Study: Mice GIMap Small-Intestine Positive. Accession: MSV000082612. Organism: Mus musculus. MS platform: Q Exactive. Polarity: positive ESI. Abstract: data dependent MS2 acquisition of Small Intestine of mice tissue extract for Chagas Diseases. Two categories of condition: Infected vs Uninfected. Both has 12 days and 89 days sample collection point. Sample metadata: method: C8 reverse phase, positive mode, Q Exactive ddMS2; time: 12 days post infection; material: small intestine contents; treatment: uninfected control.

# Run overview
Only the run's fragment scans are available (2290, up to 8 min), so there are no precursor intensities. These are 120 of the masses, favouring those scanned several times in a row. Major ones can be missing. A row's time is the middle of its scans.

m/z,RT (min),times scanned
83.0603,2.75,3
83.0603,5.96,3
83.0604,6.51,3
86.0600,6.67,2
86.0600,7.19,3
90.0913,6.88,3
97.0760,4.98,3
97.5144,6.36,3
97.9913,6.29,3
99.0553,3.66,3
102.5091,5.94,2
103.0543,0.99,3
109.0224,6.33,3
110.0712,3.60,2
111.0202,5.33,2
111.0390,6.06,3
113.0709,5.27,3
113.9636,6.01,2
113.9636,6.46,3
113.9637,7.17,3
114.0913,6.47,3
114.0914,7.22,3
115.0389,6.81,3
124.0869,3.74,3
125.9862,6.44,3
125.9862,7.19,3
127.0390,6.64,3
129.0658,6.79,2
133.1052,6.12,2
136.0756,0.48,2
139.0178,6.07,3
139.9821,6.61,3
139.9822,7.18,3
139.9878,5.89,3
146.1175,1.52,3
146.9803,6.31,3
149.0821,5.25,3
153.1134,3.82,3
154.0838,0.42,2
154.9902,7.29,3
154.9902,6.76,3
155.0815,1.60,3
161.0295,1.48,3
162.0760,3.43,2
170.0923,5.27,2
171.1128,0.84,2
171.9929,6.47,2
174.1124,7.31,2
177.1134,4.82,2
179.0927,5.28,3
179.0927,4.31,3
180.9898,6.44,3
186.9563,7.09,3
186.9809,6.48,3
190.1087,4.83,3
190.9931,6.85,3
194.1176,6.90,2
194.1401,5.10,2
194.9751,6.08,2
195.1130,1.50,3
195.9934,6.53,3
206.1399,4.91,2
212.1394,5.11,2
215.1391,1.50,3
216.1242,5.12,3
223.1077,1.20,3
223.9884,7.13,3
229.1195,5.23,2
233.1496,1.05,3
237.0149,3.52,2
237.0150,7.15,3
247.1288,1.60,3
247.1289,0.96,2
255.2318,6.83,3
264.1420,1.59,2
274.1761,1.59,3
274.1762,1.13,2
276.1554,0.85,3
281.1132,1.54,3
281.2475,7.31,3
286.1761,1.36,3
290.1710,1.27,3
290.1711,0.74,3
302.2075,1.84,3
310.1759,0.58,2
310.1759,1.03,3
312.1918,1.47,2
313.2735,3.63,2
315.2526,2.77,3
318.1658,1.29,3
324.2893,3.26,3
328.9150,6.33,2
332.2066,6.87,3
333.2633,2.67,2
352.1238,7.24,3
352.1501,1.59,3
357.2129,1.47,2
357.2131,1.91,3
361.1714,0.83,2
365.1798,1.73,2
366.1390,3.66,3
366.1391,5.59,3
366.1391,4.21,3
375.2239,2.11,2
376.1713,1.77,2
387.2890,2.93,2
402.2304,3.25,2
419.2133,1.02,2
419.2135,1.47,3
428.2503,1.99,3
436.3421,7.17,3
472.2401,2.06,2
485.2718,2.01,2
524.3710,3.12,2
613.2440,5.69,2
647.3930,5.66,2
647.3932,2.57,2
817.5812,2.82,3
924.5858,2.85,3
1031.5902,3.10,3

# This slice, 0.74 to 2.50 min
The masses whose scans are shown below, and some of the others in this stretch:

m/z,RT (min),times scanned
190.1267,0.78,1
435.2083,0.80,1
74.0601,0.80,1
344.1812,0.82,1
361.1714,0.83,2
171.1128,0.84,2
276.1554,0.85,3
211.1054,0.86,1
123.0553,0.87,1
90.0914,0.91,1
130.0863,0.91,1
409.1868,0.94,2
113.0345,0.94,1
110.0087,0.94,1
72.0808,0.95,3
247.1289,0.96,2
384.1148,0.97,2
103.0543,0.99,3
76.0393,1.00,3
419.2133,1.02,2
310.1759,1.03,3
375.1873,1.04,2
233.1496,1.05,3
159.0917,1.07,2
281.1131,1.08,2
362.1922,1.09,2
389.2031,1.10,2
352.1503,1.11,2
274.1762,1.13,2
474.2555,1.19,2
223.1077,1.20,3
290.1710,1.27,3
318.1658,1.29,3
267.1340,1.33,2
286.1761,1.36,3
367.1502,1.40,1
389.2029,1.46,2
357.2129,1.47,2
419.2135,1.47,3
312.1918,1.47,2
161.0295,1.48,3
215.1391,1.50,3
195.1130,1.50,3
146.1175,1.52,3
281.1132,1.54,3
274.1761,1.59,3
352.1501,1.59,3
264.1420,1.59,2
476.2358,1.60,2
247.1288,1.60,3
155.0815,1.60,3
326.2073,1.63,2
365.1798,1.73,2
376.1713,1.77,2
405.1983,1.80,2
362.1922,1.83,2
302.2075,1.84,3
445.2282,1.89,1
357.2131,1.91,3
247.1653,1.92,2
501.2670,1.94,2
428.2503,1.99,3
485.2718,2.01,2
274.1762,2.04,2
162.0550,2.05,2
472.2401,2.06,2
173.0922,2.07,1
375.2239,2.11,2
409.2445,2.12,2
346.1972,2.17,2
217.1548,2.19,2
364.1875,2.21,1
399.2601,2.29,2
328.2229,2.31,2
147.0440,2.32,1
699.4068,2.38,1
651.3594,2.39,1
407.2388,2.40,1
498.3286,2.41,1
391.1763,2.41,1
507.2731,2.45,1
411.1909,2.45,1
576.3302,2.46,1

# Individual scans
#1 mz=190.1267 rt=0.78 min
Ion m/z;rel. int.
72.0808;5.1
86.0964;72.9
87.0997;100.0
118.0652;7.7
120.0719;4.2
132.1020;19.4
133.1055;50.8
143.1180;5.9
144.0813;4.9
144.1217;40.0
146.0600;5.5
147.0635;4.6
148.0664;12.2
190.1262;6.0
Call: Composition C8H17N2O3+; not identified further. What was isolated is the M+1 isotope of that ion.

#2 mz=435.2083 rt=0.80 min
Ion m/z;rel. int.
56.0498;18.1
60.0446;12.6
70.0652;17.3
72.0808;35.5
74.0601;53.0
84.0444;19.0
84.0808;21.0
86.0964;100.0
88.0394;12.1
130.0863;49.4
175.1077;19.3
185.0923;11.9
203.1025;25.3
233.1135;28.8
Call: Likely formula C17H30N4O9 ([M+H]+, ion C17H31N4O9+). Likely class: Polypeptides. This scan alone may not settle the call.
Peak assignments: 233.1135: C9H17N2O5+ | 203.1025: C8H15N2O4+ | 185.0923: C8H13N2O3+ | 175.1077: C7H15N2O3+ | 130.0863: C6H12NO2+ | 88.0394: C3H6NO2+ | 86.0964: C5H12N+ | 84.0808: C5H10N+ | 84.0444: C4H6NO+ | 74.0601: C3H8NO+ | 72.0808: C4H10N+ | 70.0652: C4H8N+ | 60.0446: C2H6NO+ | 56.0498: C3H6N+

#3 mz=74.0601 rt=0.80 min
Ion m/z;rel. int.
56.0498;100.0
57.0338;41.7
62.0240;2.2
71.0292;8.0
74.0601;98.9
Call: Likely formula C3H7NO ([M+H]+, ion C3H8NO+).
Peak assignments: 74.0601: precursor | 57.0338: C3H5O+ | 56.0498: C3H6N+
Ranked candidates for C3H7NO [M+H]+: Aminoacetone, CC(=O)CN: 0.25 | Propanamide, CCC(N)=O: 0.04 | 3-Aminopropanal, NCCC=O: 0.03 | none of these: 0.68

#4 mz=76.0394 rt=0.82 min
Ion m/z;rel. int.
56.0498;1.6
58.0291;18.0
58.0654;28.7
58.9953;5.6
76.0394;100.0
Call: Likely formula C2H5NO2 ([M+H]+, ion C2H6NO2+).

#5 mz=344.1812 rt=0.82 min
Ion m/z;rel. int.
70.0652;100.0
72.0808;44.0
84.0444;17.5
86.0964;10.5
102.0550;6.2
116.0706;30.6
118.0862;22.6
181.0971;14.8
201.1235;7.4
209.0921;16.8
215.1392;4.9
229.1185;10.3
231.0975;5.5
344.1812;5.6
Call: Tentatively Glu-Val-Pro, CC(C)C(NC(=O)C(N)CCC(=O)O)C(=O)N1CCCC1C(=O)O or a related isomer (C15H25N3O6, [M+H]+). Likely class: Carboxylic acids and derivatives.
Peak assignments: 344.1812: precursor | 231.0975: C9H15N2O5+ | 229.1185: C10H17N2O4+ | 215.1392: C10H19N2O3+ | 209.0921: C10H13N2O3+ | 201.1235: C9H17N2O3+ | 181.0971: C9H13N2O2+ | 118.0862: C5H12NO2+ | 116.0706: C5H10NO2+ | 102.0550: C4H8NO2+ | 86.0964: C5H12N+ | 84.0444: C4H6NO+ | 72.0808: C4H10N+ | 70.0652: C4H8N+

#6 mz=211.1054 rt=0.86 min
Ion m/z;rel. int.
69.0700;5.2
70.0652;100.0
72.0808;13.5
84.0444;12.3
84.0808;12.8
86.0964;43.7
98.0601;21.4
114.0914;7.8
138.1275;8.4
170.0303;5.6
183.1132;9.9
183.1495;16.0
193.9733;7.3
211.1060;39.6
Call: Tentative composition C8H16N2NaO3+.
Peak assignments: 211.1060: precursor | 114.0914: C6H12NO+ | 98.0601: C5H8NO+ | 86.0964: C5H12N+ | 84.0808: C5H10N+ | 84.0444: C4H6NO+ | 72.0808: C4H10N+ | 70.0652: C4H8N+ | 69.0700: C5H9+

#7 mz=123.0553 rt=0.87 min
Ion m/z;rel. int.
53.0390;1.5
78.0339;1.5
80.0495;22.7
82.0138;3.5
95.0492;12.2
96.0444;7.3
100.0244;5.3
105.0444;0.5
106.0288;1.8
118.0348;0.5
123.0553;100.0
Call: Tentatively Nicotinamide, NC(=O)c1cccnc1 or a related isomer (C6H6N2O, [M+H]+). Likely class: Pyridines and derivatives.
Peak assignments: 123.0553: precursor | 106.0288: C6H4NO+ | 96.0444: C5H6NO+ | 80.0495: C5H6N+ | 78.0339: C5H4N+ | 53.0390: C4H5+
Ranked candidates for C6H6N2O [M+H]+: Nicotinamide, NC(=O)c1cccnc1: 0.40 | none of these: 0.60

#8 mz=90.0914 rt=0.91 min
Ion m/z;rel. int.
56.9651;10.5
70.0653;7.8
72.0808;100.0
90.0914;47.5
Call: Tentatively Dimethylethanolamine, CN(C)CCO or a related isomer (C4H11NO, [M+H]+). Likely class: Organonitrogen compounds.
Peak assignments: 90.0914: precursor | 72.0808: C4H10N+
Ranked candidates for C4H11NO [M+H]+: Dimethylethanolamine, CN(C)CCO: 0.49 | none of these: 0.51

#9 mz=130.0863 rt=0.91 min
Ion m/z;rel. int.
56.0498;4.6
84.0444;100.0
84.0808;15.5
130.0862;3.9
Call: [M+H]+ of C6H11NO2; best candidate, uncertain: Pipecolic acid, O=C(O)C1CCCCN1.
Peak assignments: 130.0862: precursor | 84.0808: C5H10N+ | 84.0444: C4H6NO+ | 56.0498: C3H6N+
Ranked candidates for C6H11NO2 [M+H]+: Pipecolic acid, O=C(O)C1CCCCN1: 0.65 | none of these: 0.35

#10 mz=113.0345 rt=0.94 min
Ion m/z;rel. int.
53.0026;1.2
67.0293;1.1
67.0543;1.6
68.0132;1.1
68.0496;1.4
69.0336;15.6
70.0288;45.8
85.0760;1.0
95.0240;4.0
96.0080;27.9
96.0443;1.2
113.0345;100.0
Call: Tentatively Uracil, O=c1cc[nH]c(=O)[nH]1 or a related isomer (C4H4N2O2, [M+H]+). Likely class: Diazines.
Peak assignments: 113.0345: precursor | 96.0080: C4H2NO2+ | 95.0240: C4H3N2O+ | 70.0288: C3H4NO+
Ranked candidates for C4H4N2O2 [M+H]+: Uracil, O=c1cc[nH]c(=O)[nH]1: 0.40 | none of these: 0.60

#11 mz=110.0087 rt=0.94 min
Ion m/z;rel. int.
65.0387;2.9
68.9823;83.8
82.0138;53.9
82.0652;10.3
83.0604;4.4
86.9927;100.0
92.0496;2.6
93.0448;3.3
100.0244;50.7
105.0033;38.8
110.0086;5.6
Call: Probably not a sample metabolite as such: magnesium adduct ion, MgC3H4NO2+.

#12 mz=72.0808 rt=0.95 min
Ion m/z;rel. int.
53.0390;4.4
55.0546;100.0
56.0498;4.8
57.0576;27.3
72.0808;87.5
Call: Composition C4H10N+; not identified further.
Peak assignments: 72.0808: precursor | 56.0498: C3H6N+ | 55.0546: C4H7+

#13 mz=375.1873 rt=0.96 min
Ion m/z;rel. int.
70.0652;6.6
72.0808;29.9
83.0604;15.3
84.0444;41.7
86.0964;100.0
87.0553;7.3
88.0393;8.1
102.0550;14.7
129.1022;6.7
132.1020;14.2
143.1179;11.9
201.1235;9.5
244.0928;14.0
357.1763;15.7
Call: Tentatively Asn-Glu-Ile, CCC(C)C(NC(=O)C(CCC(=O)O)NC(=O)C(N)CC(N)=O)C(=O)O or a related isomer (C15H26N4O7, [M+H]+).
Peak assignments: 357.1763: C15H25N4O6+ | 244.0928: C9H14N3O5+ | 201.1235: C9H17N2O3+ | 143.1179: C7H15N2O+ | 132.1020: C6H14NO2+ | 129.1022: C6H13N2O+ | 102.0550: C4H8NO2+ | 88.0393: C3H6NO2+ | 87.0553: C3H7N2O+ | 86.0964: C5H12N+ | 84.0444: C4H6NO+ | 83.0604: C4H7N2+ | 72.0808: C4H10N+ | 70.0652: C4H8N+

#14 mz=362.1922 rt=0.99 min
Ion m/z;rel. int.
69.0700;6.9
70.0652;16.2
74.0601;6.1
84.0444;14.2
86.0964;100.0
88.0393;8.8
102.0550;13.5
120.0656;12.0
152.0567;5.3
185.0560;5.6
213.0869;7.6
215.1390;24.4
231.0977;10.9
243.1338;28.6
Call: Tentatively Ile-Glu-Thr, CCC(C)C(N)C(=O)NC(CCC(=O)O)C(=O)NC(C(=O)O)C(C)O or a related isomer (C15H27N3O7, [M+H]+). Likely class: Polypeptides.
Peak assignments: 243.1338: C11H19N2O4+ | 231.0977: C9H15N2O5+ | 215.1390: C10H19N2O3+ | 213.0869: C9H13N2O4+ | 185.0560: C7H9N2O4+ | 120.0656: C4H10NO3+ | 102.0550: C4H8NO2+ | 88.0393: C3H6NO2+ | 86.0964: C5H12N+ | 84.0444: C4H6NO+ | 74.0601: C3H8NO+ | 70.0652: C4H8N+ | 69.0700: C5H9+
Ranked candidates for C15H27N3O7 [M+H]+: Ile-Glu-Thr, CCC(C)C(N)C(=O)NC(CCC(=O)O)C(=O)NC(C(=O)O)C(C)O: 0.42 | Leu-Glu-Thr, CC(C)CC(N)C(=O)NC(CCC(=O)O)C(=O)NC(C(=O)O)C(C)O: 0.07 | none of these: 0.51

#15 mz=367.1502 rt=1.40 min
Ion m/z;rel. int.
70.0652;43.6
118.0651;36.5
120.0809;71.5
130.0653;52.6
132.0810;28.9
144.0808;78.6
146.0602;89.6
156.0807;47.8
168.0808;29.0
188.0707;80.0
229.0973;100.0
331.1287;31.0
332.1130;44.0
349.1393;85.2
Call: [M+H]+ of C17H22N2O7; best candidate, uncertain: 1-beta-D-Glucopyranosyl-L-tryptophan, NC(Cc1cn(C2OC(CO)C(O)C(O)C2O)c2ccccc12)C(=O)O. Likely class: Nucleoside and nucleotide analogues.
Peak assignments: 349.1393: C17H21N2O6+ | 332.1130: C17H18NO6+ | 331.1287: C17H19N2O5+ | 229.0973: C13H13N2O2+ | 188.0707: C11H10NO2+ | 168.0808: C12H10N+ | 156.0807: C11H10N+ | 146.0602: C9H8NO+ | 144.0808: C10H10N+ | 132.0810: C9H10N+ | 130.0653: C9H8N+ | 120.0809: C8H10N+ | 118.0651: C8H8N+ | 70.0652: C4H8N+
Ranked candidates for C17H22N2O7 [M+H]+: 1-beta-D-Glucopyranosyl-L-tryptophan, NC(Cc1cn(C2OC(CO)C(O)C(O)C2O)c2ccccc12)C(=O)O: 0.67 | Tryptophan 2-C-mannoside, NC(Cc1c(C2OC(CO)C(O)C(O)C2O)[nH]c2ccccc12)C(=O)O: 0.09 | none of these: 0.24

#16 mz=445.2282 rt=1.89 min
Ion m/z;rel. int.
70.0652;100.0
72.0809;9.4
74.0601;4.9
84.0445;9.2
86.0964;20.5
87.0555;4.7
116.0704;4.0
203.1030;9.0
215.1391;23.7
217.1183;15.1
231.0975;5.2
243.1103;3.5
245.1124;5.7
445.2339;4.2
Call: Tentative composition C19H33N4O8+.
Peak assignments: 445.2339: precursor | 245.1124: C10H17N2O5+ | 231.0975: C9H15N2O5+ | 217.1183: C9H17N2O4+ | 215.1391: C10H19N2O3+ | 203.1030: C8H15N2O4+ | 116.0704: C5H10NO2+ | 87.0555: C3H7N2O+ | 86.0964: C5H12N+ | 84.0445: C4H6NO+ | 74.0601: C3H8NO+ | 72.0809: C4H10N+ | 70.0652: C4H8N+

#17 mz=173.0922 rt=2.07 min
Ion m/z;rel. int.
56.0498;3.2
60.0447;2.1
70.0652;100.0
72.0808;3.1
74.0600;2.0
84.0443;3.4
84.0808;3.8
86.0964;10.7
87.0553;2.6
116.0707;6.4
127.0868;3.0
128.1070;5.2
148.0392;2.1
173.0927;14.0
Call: Composition C7H13N2O3+; not identified further. Likely class: Carboxylic acids and derivatives.
Peak assignments: 173.0927: precursor | 116.0707: C5H10NO2+ | 86.0964: C5H12N+ | 70.0652: C4H8N+

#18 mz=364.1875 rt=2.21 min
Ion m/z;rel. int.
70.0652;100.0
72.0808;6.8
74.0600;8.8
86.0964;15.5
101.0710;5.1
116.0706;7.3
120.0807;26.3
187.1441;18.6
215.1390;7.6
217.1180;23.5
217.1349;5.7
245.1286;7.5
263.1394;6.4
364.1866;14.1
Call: Likely formula C18H25N3O5 ([M+H]+, ion C18H26N3O5+).
Peak assignments: 364.1866: precursor | 263.1394: C14H19N2O3+ | 245.1286: C14H17N2O2+ | 217.1180: C9H17N2O4+ | 215.1390: C10H19N2O3+ | 187.1441: C9H19N2O2+ | 120.0807: C8H10N+ | 116.0706: C5H10NO2+ | 101.0710: C4H9N2O+ | 86.0964: C5H12N+ | 74.0600: C3H8NO+ | 72.0808: C4H10N+ | 70.0652: C4H8N+

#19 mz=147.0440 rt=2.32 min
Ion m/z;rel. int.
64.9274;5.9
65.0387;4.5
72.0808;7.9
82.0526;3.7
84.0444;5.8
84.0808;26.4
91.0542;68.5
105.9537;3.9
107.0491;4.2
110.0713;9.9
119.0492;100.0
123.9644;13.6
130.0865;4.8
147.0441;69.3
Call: Losses from the precursor: CO to 119.0492. By mass alone: 91.0542 C7H7+, 84.0808 C5H10N+, 84.0444 C4H6NO+, 72.0808 C4H10N+. Often a marker: 91.0542 (benzyl or tropylium), 84.0808 (lysine or pipecolate immonium); isomers are possible.

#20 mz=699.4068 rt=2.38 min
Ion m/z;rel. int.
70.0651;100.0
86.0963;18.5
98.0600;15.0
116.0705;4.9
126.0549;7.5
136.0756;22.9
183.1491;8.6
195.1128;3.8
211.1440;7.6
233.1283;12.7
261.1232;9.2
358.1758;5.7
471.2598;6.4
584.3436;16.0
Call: Likely formula C36H54N6O8 ([M+H]+, ion C36H55N6O8+). Likely class: Polypeptides.
Peak assignments: 584.3436: C31H46N5O6+ | 471.2598: C25H35N4O5+ | 358.1758: C19H24N3O4+ | 261.1232: C14H17N2O3+ | 233.1283: C13H17N2O2+ | 211.1440: C11H19N2O2+ | 183.1491: C10H19N2O+ | 136.0756: C8H10NO+ | 126.0549: C6H8NO2+ | 116.0705: C5H10NO2+ | 98.0600: C5H8NO+ | 86.0963: C5H12N+ | 70.0651: C4H8N+

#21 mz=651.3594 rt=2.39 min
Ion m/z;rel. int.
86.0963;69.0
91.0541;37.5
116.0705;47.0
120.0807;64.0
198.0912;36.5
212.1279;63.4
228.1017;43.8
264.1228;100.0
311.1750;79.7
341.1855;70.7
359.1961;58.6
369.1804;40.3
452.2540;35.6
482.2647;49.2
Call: Tentative composition C32H51N4O10+.
Peak assignments: 482.2647: C29H38O6+• | 369.1804: C21H25N2O4+ | 359.1961: C20H27N2O4+ | 341.1855: C20H25N2O3+ | 311.1750: C19H23N2O2+ | 264.1228: C14H18NO4+ | 228.1017: C14H14NO2+ | 212.1279: C11H18NO3+ | 198.0912: C13H12NO+ | 120.0807: C8H10N+ | 116.0705: C5H10NO2+ | 91.0541: C7H7+ | 86.0963: C5H12N+

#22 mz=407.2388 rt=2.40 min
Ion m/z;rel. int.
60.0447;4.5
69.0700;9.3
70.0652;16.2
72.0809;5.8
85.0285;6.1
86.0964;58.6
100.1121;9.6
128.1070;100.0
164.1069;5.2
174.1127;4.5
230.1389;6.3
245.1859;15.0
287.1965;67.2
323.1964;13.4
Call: Likely formula C18H34N2O8 ([M+H]+, ion C18H35N2O8+). This scan alone may not settle the call.
Peak assignments: 323.1964: C17H27N2O4+ | 287.1965: C14H27N2O4+ | 245.1859: C12H25N2O3+ | 230.1389: C11H20NO4+ | 174.1127: C8H16NO3+ | 164.1069: C10H14NO+ | 128.1070: C7H14NO+ | 100.1121: C6H14N+ | 86.0964: C5H12N+ | 85.0285: C4H5O2+ | 72.0809: C4H10N+ | 70.0652: C4H8N+ | 69.0700: C5H9+ | 60.0447: C2H6NO+

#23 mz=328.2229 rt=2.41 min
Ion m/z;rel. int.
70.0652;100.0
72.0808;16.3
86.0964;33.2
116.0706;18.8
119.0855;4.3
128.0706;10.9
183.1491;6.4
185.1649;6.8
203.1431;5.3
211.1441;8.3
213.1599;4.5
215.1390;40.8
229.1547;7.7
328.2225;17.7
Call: Likely formula C16H29N3O4 ([M+H]+, ion C16H30N3O4+).
Peak assignments: 328.2225: precursor | 229.1547: C11H21N2O3+ | 215.1390: C10H19N2O3+ | 213.1599: C11H21N2O2+ | 211.1441: C11H19N2O2+ | 203.1431: C14H19O+ | 185.1649: C10H21N2O+ | 183.1491: C10H19N2O+ | 128.0706: C6H10NO2+ | 119.0855: C9H11+ | 116.0706: C5H10NO2+ | 86.0964: C5H12N+ | 72.0808: C4H10N+ | 70.0652: C4H8N+
Ranked candidates for C16H29N3O4 [M+H]+: Ile-Val-Pro, CCC(C)C(N)C(=O)NC(C(=O)N1CCCC1C(=O)O)C(C)C: 0.14 | Leu-Val-Pro, CC(C)CC(N)C(=O)NC(C(=O)N1CCCC1C(=O)O)C(C)C: 0.06 | Val-Ile-Pro, CCC(C)C(NC(=O)C(N)C(C)C)C(=O)N1CCCC1C(=O)O: 0.06 | none of these: 0.74

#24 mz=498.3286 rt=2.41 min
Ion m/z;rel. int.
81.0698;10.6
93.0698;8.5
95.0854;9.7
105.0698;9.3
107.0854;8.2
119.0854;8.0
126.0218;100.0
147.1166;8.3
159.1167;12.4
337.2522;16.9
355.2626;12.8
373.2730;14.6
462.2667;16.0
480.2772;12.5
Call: Likely formula C24H43N5O6 ([M+H]+, ion C24H44N5O6+). Likely class: Polypeptides. This scan alone may not settle the call.
Peak assignments: 373.2730: C22H35N3O2+• | 355.2626: C22H33N3O+• | 337.2522: C22H31N3+• | 159.1167: C12H15+ | 147.1166: C11H15+ | 119.0854: C9H11+ | 107.0854: C8H11+ | 105.0698: C8H9+ | 95.0854: C7H11+ | 93.0698: C7H9+ | 81.0698: C6H9+

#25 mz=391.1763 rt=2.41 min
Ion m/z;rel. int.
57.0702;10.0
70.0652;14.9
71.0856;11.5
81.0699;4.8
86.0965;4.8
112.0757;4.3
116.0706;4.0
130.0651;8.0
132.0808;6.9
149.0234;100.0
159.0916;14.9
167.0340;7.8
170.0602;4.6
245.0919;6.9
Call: [M+H]+ of C22H22N4O3; probably H-trp-trp-oh, NC(Cc1c[nH]c2ccccc12)C(=O)NC(Cc1c[nH]c2ccccc12)C(=O)O or a near isomer.
Peak assignments: 245.0919: C13H13N2O3+ | 170.0602: C11H8NO+ | 159.0916: C10H11N2+ | 149.0234: C8H5O3+ | 132.0808: C9H10N+ | 130.0651: C9H8N+ | 116.0706: C5H10NO2+ | 112.0757: C6H10NO+ | 86.0965: C5H12N+ | 81.0699: C6H9+ | 71.0856: C5H11+ | 70.0652: C4H8N+ | 57.0702: C4H9+

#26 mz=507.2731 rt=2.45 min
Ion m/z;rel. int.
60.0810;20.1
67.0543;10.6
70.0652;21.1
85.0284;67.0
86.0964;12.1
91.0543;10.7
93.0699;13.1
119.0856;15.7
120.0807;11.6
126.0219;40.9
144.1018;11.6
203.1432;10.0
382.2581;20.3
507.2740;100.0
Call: Likely formula C23H42N2O8S ([M+H]+, ion C23H43N2O8S+). This scan alone may not settle the call.
Peak assignments: 507.2740: precursor | 382.2581: C21H36NO5+ | 203.1432: C14H19O+ | 144.1018: C7H14NO2+ | 126.0219: C2H8NO3S+ | 120.0807: C8H10N+ | 119.0856: C9H11+ | 93.0699: C7H9+ | 91.0543: C7H7+ | 86.0964: C5H12N+ | 85.0284: C4H5O2+ | 70.0652: C4H8N+ | 67.0543: C5H7+ | 60.0810: C3H10N+

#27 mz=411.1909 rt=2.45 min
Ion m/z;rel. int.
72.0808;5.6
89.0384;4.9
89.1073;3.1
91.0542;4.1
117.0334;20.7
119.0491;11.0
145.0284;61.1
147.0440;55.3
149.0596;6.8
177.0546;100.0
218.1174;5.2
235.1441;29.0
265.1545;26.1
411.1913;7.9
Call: [M+H]+ of C23H26N2O5, probably COc1cc(C=CC(=O)NCCCCNC(=O)C=Cc2ccc(O)cc2)ccc1O. Likely class: Cinnamic acids and derivatives.
Peak assignments: 411.1913: precursor | 265.1545: C14H21N2O3+ | 235.1441: C13H19N2O2+ | 218.1174: C13H16NO2+ | 177.0546: C10H9O3+ feruloyl acylium | 149.0596: C9H9O2+ | 147.0440: C9H7O2+ coumaroyl acylium | 145.0284: C9H5O2+ | 119.0491: C8H7O+ | 117.0334: C8H5O+ | 91.0542: C7H7+ benzyl/tropylium | 89.0384: C7H5+ | 72.0808: C4H10N+
Ranked candidates for C23H26N2O5 [M+H]+: COc1cc(C=CC(=O)NCCCCNC(=O)C=Cc2ccc(O)cc2)ccc1O: 0.73 | Coumaroyl feruloylputrescine, COc1cc(C=CC(=O)N(CCCCN)C(=O)C=Cc2ccc(O)cc2)ccc1O: 0.04 | none of these: 0.23

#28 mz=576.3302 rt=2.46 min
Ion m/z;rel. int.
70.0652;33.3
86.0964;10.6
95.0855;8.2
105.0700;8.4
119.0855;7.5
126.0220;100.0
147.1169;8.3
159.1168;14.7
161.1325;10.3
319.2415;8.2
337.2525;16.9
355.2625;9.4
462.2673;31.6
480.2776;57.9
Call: By mass alone: 161.1325 C12H17+, 159.1168 C12H15+, 147.1169 C11H15+, 119.0855 C9H11+, 105.0700 C8H9+, 95.0855 C7H11+, 86.0964 C5H12N+, 70.0652 C4H8N+. Often a marker: 70.0652 (proline immonium); isomers are possible.

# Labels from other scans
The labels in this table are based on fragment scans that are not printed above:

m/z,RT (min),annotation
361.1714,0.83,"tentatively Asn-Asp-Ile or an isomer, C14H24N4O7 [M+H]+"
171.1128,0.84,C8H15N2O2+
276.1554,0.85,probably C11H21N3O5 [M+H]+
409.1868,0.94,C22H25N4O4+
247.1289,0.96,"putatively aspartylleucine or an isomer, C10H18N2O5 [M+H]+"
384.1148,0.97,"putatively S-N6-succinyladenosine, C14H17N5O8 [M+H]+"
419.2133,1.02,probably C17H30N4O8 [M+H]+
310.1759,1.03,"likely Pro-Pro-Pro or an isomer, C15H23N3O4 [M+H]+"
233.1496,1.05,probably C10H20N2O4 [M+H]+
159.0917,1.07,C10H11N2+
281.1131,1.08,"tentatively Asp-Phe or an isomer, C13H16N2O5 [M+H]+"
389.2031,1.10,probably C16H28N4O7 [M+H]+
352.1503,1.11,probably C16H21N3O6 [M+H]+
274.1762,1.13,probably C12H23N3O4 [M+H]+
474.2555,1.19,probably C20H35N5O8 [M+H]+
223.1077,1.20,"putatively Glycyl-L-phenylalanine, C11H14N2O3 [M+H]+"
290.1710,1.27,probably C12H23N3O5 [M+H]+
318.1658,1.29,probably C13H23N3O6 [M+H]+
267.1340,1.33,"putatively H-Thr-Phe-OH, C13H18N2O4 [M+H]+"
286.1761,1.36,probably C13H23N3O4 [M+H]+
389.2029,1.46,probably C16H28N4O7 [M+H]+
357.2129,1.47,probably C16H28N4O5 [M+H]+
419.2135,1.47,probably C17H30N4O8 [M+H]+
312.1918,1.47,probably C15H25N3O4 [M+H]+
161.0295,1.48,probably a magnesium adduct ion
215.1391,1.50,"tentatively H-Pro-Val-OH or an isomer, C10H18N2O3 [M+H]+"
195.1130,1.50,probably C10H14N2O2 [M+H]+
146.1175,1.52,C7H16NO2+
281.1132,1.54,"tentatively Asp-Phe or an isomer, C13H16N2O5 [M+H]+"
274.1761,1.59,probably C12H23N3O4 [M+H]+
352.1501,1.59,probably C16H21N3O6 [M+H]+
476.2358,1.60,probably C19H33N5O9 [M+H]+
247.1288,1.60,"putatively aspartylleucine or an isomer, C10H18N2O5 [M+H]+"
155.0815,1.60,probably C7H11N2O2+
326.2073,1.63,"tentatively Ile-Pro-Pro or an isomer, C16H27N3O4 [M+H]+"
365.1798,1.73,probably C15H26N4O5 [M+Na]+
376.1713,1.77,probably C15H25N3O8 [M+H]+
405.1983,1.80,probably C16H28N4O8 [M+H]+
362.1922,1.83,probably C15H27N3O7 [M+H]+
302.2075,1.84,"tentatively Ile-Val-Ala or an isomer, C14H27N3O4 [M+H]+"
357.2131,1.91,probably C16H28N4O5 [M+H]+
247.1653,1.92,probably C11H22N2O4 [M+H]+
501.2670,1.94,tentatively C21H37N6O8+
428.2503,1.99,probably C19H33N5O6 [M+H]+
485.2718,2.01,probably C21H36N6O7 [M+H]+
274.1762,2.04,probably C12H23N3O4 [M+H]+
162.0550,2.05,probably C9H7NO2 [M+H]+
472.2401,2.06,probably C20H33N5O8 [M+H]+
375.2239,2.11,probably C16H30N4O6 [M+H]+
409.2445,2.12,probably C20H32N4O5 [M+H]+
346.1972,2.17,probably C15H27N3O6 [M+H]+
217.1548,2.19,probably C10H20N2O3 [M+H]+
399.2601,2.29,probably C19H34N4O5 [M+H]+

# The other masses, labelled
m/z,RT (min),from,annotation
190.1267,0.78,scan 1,perhaps an isotope peak of C8H17N2O3+
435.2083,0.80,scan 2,probably C17H30N4O9 [M+H]+
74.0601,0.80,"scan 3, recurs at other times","probably C3H7NO [M+H]+ (perhaps background, or a peak's tail)"
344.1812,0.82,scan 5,"tentatively Glu-Val-Pro or an isomer, C15H25N3O6 [M+H]+"
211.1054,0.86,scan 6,tentatively C8H16N2NaO3+
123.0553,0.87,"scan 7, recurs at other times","tentatively Nicotinamide or an isomer, C6H6N2O [M+H]+ (perhaps background, or a peak's tail)"
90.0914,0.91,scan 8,"tentatively Dimethylethanolamine or an isomer, C4H11NO [M+H]+"
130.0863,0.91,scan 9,"tentatively Pipecolic acid, C6H11NO2 [M+H]+"
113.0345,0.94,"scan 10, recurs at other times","tentatively Uracil or an isomer, C4H4N2O2 [M+H]+ (perhaps background, or a peak's tail)"
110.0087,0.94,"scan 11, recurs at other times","probably a magnesium adduct ion (perhaps background, or a peak's tail)"
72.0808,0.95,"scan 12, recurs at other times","C4H10N+ (perhaps background, or a peak's tail)"
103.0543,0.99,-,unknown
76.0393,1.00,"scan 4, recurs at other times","probably C2H5NO2 [M+H]+ (perhaps background, or a peak's tail)"
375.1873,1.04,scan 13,"tentatively Asn-Glu-Ile or an isomer, C15H26N4O7 [M+H]+"
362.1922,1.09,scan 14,"tentatively Ile-Glu-Thr or an isomer, C15H27N3O7 [M+H]+"
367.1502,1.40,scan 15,"tentatively 1-beta-D-Glucopyranosyl-L-tryptophan, C17H22N2O7 [M+H]+"
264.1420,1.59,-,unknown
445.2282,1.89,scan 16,tentatively C19H33N4O8+
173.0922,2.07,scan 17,C7H13N2O3+
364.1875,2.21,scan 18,probably C18H25N3O5 [M+H]+
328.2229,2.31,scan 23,probably C16H29N3O4 [M+H]+
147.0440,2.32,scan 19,unknown
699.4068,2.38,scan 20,probably C36H54N6O8 [M+H]+
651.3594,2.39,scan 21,tentatively C32H51N4O10+
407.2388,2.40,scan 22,probably C18H34N2O8 [M+H]+
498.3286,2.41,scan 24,probably C24H43N5O6 [M+H]+
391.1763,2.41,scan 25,"likely H-trp-trp-oh or an isomer, C22H22N4O3 [M+H]+"
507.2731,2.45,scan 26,probably C23H42N2O8S [M+H]+
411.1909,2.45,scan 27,"likely COc1cc(C=CC(=O)NCCCCNC(=O)C=Cc2ccc(O)cc2)ccc1O, C23H26N2O5 [M+H]+"
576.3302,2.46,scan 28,unknown